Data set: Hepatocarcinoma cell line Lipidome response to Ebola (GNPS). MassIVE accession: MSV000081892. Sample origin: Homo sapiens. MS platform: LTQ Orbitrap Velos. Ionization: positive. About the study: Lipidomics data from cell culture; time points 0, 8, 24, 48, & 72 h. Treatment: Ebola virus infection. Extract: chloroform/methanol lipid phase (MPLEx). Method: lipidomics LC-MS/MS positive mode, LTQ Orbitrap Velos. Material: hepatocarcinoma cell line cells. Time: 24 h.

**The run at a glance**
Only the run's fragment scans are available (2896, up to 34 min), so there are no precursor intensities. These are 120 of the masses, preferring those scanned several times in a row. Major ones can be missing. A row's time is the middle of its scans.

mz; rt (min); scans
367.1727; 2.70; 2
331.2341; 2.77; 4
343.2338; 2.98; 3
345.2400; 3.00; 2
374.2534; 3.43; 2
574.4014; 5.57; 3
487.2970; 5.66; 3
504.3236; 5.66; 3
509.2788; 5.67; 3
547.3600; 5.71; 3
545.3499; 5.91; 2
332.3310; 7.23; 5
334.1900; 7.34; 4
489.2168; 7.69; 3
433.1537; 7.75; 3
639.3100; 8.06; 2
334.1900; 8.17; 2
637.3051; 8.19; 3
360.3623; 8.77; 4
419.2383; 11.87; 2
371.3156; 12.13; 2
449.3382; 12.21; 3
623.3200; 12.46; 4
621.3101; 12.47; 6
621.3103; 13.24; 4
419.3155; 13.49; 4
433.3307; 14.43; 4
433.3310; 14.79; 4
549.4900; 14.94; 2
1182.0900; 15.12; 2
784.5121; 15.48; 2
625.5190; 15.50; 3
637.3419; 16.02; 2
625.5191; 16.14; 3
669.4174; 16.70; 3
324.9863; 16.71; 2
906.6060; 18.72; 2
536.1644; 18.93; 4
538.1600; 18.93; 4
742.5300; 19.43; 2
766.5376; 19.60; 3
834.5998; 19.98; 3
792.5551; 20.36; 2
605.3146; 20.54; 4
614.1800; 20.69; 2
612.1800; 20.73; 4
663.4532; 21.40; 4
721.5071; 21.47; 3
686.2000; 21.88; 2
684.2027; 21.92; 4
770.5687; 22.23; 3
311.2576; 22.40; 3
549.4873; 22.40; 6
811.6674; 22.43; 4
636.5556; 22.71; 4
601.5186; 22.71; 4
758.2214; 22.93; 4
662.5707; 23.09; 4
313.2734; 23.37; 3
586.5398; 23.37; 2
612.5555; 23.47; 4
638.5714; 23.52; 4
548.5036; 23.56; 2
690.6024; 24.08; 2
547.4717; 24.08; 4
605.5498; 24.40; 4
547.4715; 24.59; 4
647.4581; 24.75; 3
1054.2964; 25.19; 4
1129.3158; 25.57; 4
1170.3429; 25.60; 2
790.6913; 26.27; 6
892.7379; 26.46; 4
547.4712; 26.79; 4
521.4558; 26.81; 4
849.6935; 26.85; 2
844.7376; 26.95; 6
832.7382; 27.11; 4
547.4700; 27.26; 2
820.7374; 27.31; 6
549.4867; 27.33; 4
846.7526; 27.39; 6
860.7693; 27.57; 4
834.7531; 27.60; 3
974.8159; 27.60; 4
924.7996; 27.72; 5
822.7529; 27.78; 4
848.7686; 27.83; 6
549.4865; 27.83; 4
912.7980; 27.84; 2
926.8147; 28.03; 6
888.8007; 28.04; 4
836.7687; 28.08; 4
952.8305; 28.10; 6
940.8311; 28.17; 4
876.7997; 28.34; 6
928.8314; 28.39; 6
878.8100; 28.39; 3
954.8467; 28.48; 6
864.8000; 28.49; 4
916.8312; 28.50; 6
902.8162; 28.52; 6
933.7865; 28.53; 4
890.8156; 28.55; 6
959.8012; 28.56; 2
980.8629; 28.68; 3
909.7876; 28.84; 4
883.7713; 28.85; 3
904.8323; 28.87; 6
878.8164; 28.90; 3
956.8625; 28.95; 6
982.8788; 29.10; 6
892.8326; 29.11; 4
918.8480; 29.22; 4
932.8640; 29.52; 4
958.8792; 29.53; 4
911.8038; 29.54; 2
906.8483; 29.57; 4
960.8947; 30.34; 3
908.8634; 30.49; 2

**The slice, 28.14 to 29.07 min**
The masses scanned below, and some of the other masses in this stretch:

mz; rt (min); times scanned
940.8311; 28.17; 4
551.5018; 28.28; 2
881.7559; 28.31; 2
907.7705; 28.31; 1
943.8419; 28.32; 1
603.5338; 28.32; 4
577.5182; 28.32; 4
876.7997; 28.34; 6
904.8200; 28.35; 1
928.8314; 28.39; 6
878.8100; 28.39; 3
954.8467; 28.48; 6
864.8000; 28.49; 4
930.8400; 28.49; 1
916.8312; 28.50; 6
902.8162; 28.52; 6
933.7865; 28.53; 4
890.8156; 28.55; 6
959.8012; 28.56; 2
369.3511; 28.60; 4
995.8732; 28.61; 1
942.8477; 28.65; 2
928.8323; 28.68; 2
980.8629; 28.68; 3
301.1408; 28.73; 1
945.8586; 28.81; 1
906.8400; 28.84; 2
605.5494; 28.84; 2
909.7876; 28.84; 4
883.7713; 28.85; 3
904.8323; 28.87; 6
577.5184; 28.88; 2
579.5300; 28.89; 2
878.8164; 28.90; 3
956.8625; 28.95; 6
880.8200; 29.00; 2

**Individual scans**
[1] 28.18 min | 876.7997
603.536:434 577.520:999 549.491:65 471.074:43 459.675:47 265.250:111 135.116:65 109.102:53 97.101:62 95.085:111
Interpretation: Lipid: TG 52:2 (C55H102O6, [M+NH4]+).
Annotated peaks:
95.085 C7H11+
97.101 C7H13+
109.102 C8H13+
577.520 C37H69O4+
603.536 C39H71O4+

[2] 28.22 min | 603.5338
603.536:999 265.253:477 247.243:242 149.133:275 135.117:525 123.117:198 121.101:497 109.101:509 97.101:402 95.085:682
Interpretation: The ion is C39H71O4+. Class: Glycerolipids.
Annotated peaks:
95.085 C7H11+
97.101 C7H13+
109.101 C8H13+
121.101 C9H13+
123.117 C9H15+
135.117 C10H15+
149.133 C11H17+
247.243 C18H31+
265.253 C18H33O+
603.536 C39H71O4+ (precursor)

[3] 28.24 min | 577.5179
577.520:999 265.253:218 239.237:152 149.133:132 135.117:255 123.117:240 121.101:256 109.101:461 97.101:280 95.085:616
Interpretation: The ion is C37H69O4+.
Annotated peaks:
95.085 C7H11+
97.101 C7H13+
109.101 C8H13+
121.101 C9H13+
123.117 C9H15+
135.117 C10H15+
149.133 C11H17+
239.237 C16H31O+
265.253 C18H33O+
577.520 C37H69O4+ (precursor)

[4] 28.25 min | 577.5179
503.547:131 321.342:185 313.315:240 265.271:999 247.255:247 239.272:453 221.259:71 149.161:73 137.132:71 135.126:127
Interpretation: The ion is C37H69O4+. A better scan would help confirm this. Much of the strong signal is not assigned to this ion.

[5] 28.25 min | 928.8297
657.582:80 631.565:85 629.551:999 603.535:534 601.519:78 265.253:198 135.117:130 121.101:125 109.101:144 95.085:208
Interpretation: triacylglycerol; TG 56:4; C59H106O6; [M+NH4]+. Sum composition; the individual chains are not resolved.
Annotated peaks:
95.085 C7H11+
109.101 C8H13+
121.101 C9H13+
135.117 C10H15+
265.253 C18H33O+
601.519 C39H69O4+
603.535 C39H71O4+
629.551 C41H73O4+
631.565 C41H75O4+
657.582 C43H77O4+

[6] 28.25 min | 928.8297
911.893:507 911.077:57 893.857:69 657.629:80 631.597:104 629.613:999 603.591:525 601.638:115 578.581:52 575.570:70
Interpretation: Ion formula probably C59H110NO6+.

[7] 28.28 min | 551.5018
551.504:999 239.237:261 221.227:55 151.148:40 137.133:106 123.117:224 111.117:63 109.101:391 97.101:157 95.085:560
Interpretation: The ion is C35H67O4+.
Annotated peaks:
95.085 C7H11+
97.101 C7H13+
109.101 C8H13+
111.117 C8H15+
123.117 C9H15+
137.133 C10H17+
151.148 C11H19+
221.227 C16H29+
239.237 C16H31O+
551.504 C35H67O4+ (precursor)

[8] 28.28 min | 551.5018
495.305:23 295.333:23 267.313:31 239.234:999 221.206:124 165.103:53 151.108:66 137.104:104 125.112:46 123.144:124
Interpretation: Ion formula probably C35H67O4+. A better scan would help confirm this.

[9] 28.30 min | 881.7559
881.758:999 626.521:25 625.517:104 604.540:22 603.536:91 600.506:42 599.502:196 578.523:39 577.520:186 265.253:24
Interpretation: Elutes with scan 1, and together they fit one molecule, C55H102O6, as [M+NH4]+ there and [M+Na]+ here. That would make the ion C55H102NaO6+.
Annotated peaks:
265.253 C18H33O+
577.520 C37H69O4+
603.536 C39H71O4+
625.517 C39H70NaO4+
881.758 C55H102NaO6+ (precursor)

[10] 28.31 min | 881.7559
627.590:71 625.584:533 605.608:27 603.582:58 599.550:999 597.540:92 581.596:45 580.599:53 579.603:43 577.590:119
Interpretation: Comes out with scan 1, and together they fit one molecule, C55H102O6, as [M+NH4]+ there and [M+Na]+ here. That would make the ion C55H102NaO6+.

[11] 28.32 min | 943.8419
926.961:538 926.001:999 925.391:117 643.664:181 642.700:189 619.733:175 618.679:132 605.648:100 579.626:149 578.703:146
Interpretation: Ion formula probably C59H111N2O6+. This ion alone may not settle the call. Much of the strong signal is not assigned to this ion.

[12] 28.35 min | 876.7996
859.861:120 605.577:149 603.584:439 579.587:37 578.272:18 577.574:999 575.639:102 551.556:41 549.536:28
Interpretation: Ion formula probably C55H106NO6+. A better scan would help confirm this.

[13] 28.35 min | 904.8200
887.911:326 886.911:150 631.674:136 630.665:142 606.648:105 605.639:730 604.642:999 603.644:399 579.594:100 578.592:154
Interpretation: Ion formula probably C57H108NO6+. The selected precursor is its M+2 isotope peak.

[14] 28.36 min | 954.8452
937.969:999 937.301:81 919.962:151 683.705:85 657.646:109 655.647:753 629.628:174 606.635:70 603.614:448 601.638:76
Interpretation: Ion formula probably C61H112NO6+.

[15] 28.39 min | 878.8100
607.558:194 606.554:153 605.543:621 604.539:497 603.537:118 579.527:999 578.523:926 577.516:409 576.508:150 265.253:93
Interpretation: Ion formula probably C55H106NO6+. The selected precursor is its M+2 isotope peak.

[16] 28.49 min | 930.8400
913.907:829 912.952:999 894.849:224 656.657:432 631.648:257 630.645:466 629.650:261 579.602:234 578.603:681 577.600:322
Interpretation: Ion formula probably C59H110NO6+. The selected precursor is its M+2 isotope peak.

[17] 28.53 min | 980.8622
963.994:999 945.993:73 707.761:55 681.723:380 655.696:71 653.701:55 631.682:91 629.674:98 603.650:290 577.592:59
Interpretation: Ion formula probably C63H114NO6+. Much of the strong signal is not assigned to this ion.

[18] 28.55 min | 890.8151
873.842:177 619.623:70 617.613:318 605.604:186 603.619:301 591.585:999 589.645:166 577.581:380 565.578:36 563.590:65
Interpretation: Ion formula probably C56H108NO6+. A better scan would help confirm this.

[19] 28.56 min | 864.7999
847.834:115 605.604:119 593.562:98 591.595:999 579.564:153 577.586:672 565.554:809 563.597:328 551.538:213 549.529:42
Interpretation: Ion formula probably C54H106NO6+. A better scan would help confirm this.
Annotated peaks:
565.554 C37H73O3+

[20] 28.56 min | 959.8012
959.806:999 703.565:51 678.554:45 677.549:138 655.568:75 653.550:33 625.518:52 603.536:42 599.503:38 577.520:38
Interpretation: Ion formula probably C61H108NaO6+.
Annotated peaks:
577.520 C37H69O4+
603.536 C39H71O4+
655.568 C43H75O4+
703.565 C45H76NaO4+
959.806 C61H108NaO6+ (precursor)

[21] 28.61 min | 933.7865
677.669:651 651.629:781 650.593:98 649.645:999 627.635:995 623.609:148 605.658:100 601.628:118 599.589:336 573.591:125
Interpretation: Ion formula probably C59H106NaO6+. A better scan would help confirm this.

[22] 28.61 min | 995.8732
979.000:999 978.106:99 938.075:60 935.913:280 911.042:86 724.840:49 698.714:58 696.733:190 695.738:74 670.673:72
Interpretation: Ion formula probably C63H115N2O6+. This ion alone may not settle the call. Much of the strong signal is not assigned to this ion.

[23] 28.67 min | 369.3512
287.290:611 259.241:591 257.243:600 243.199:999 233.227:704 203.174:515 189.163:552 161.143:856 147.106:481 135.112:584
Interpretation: Ion formula probably C27H45+. A better scan would help confirm this. Much of the strong signal is not assigned to this ion.

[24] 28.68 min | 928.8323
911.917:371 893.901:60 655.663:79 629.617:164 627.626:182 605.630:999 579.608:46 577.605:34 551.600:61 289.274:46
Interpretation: Ion formula probably C59H110NO6+.

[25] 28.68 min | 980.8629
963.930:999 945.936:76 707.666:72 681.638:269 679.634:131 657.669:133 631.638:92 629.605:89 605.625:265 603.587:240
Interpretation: Ion formula probably C63H114NO6+.

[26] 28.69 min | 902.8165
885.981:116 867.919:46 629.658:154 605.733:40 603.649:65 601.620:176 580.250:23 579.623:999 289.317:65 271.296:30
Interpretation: Ion formula probably C57H108NO6+. Much of the strong signal is not assigned to this ion.

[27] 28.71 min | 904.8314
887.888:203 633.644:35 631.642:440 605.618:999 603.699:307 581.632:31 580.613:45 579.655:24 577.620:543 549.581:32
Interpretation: Ion formula probably C57H110NO6+. A better scan would help confirm this.

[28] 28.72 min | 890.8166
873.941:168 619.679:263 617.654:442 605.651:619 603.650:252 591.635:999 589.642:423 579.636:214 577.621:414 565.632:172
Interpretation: Ion formula probably C56H108NO6+. A better scan would help confirm this.

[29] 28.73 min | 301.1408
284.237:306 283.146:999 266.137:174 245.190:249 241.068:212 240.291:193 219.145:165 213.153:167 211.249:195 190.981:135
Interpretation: The ion is C16H22NaO4+. This ion alone may not settle the call. Much of the strong signal is not assigned to this ion.

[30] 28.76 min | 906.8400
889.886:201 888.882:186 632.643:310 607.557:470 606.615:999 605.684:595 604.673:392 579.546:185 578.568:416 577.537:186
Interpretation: Ion formula probably C57H110NO6+. The selected precursor is its M+2 isotope peak.

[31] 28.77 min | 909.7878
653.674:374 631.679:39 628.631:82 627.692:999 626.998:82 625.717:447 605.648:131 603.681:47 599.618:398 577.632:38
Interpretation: The ion is C57H106NaO6+. A better scan would help confirm this.

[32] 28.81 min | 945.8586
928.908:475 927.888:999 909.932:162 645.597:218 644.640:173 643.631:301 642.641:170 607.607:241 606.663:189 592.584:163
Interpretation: Ion formula probably C59H113N2O6+. This ion alone may not settle the call.

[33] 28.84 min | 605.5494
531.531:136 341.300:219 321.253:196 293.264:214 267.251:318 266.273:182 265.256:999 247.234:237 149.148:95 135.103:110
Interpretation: Ion formula probably C39H73O4+. Much of the strong signal is not assigned to this ion.

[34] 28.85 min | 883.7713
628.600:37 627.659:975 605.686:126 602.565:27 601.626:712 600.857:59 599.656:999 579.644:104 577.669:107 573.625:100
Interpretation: The ion is C55H104NaO6+. A better scan would help confirm this.

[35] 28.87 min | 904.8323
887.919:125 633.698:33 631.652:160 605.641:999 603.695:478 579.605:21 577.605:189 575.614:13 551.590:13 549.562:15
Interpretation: Ion formula probably C57H110NO6+.

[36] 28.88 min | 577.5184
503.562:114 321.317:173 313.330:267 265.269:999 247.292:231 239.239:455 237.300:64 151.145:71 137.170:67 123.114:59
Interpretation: Ion formula probably C37H69O4+.

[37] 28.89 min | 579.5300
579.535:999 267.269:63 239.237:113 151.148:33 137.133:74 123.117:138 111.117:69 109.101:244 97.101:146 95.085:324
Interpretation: Small ions: 151.148 C11H19+, 137.133 C10H17+, 123.117 C9H15+, 111.117 C8H15+, 109.101 C8H13+, 97.101 C7H13+, 95.085 C7H11+.

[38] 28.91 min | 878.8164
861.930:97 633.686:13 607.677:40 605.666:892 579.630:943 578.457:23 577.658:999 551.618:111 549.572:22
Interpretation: Ion formula probably C55H108NO6+. A better scan would help confirm this.

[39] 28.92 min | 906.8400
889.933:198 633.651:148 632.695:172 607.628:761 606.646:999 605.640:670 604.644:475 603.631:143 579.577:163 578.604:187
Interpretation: Ion formula probably C57H110NO6+. The selected precursor is its M+2 isotope peak.

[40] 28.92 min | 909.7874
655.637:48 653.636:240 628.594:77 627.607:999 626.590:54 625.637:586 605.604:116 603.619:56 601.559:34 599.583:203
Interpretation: Likely formula C57H106O6 ([M+Na]+, ion C57H106NaO6+). Class: Glycerolipids. A better scan would help confirm this.
Annotated peaks:
605.604 C44H77+

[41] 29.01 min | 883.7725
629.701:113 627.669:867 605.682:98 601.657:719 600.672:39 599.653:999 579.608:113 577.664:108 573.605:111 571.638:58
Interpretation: The ion is C55H104NaO6+. A better scan would help confirm this.

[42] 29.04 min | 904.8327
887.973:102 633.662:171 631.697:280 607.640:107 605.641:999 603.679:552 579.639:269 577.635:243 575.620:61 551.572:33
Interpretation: Elutes with scan 40, and the two masses fit one molecule, C57H106O6, as [M+Na]+ there and [M+NH4]+ here. That would make the ion C57H110NO6+.

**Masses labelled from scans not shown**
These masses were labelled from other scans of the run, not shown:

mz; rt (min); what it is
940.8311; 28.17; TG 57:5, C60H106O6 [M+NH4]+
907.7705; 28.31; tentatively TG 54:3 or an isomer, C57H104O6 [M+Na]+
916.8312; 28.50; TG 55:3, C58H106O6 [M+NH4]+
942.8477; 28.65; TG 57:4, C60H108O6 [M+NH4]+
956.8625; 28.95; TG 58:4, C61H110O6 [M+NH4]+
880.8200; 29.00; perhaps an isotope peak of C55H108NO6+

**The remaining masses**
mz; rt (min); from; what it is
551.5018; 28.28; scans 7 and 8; C35H67O4+
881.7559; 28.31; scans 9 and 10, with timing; probably [M+Na]+ of the molecule that gives 876.7997 (TG 52:2)
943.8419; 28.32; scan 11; tentatively C59H111N2O6+ (the spectrum may be mixed)
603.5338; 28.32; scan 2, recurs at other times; C39H71O4+ (perhaps background, or a peak's tail)
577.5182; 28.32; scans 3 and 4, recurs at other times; C37H69O4+ (perhaps background, or a peak's tail)
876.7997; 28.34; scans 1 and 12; TG 52:2, C55H102O6 [M+NH4]+
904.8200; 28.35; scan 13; perhaps an isotope peak of C57H108NO6+
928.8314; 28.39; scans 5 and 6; TG 56:4, C59H106O6 [M+NH4]+
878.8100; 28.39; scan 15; perhaps an isotope peak of C55H106NO6+
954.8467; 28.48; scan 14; tentatively C61H112NO6+
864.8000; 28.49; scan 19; tentatively C54H106NO6+
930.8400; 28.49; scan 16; perhaps an isotope peak of C59H110NO6+
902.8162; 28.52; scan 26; tentatively C57H108NO6+ (the spectrum may be mixed)
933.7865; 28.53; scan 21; tentatively C59H106NaO6+
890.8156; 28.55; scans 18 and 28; tentatively C56H108NO6+
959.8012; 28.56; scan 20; tentatively C61H108NaO6+
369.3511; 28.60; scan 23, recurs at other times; tentatively C27H45+ (the spectrum may be mixed) (perhaps background, or a peak's tail)
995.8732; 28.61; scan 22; tentatively C63H115N2O6+ (the spectrum may be mixed)
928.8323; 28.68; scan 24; tentatively C59H110NO6+
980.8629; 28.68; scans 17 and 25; tentatively C63H114NO6+ (the spectrum may be mixed)
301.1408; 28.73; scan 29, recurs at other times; probably C16H22NaO4+ (the spectrum may be mixed) (perhaps background, or a peak's tail)
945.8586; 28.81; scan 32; tentatively C59H113N2O6+
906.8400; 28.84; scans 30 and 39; perhaps an isotope peak of C57H110NO6+
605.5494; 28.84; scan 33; tentatively C39H73O4+ (the spectrum may be mixed)
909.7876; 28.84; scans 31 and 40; probably C57H106O6 [M+Na]+
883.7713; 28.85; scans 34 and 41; probably C55H104NaO6+
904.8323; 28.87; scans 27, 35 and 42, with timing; probably [M+NH4]+ of the molecule that gives 909.7876 (C57H106O6)
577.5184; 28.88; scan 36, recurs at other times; tentatively C37H69O4+ (perhaps background, or a peak's tail)
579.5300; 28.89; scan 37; unknown
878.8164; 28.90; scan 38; tentatively C55H108NO6+

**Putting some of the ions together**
- At 28.34 min, 2 masses probably come from one molecule, TG 52:2 (C55H102O6): 876.7997 [M+NH4]+ and 881.7559 [M+Na]+.
- At 28.84 min, 2 masses probably come from one molecule, C57H106O6: 909.7876 [M+Na]+ and 904.8323 [M+NH4]+.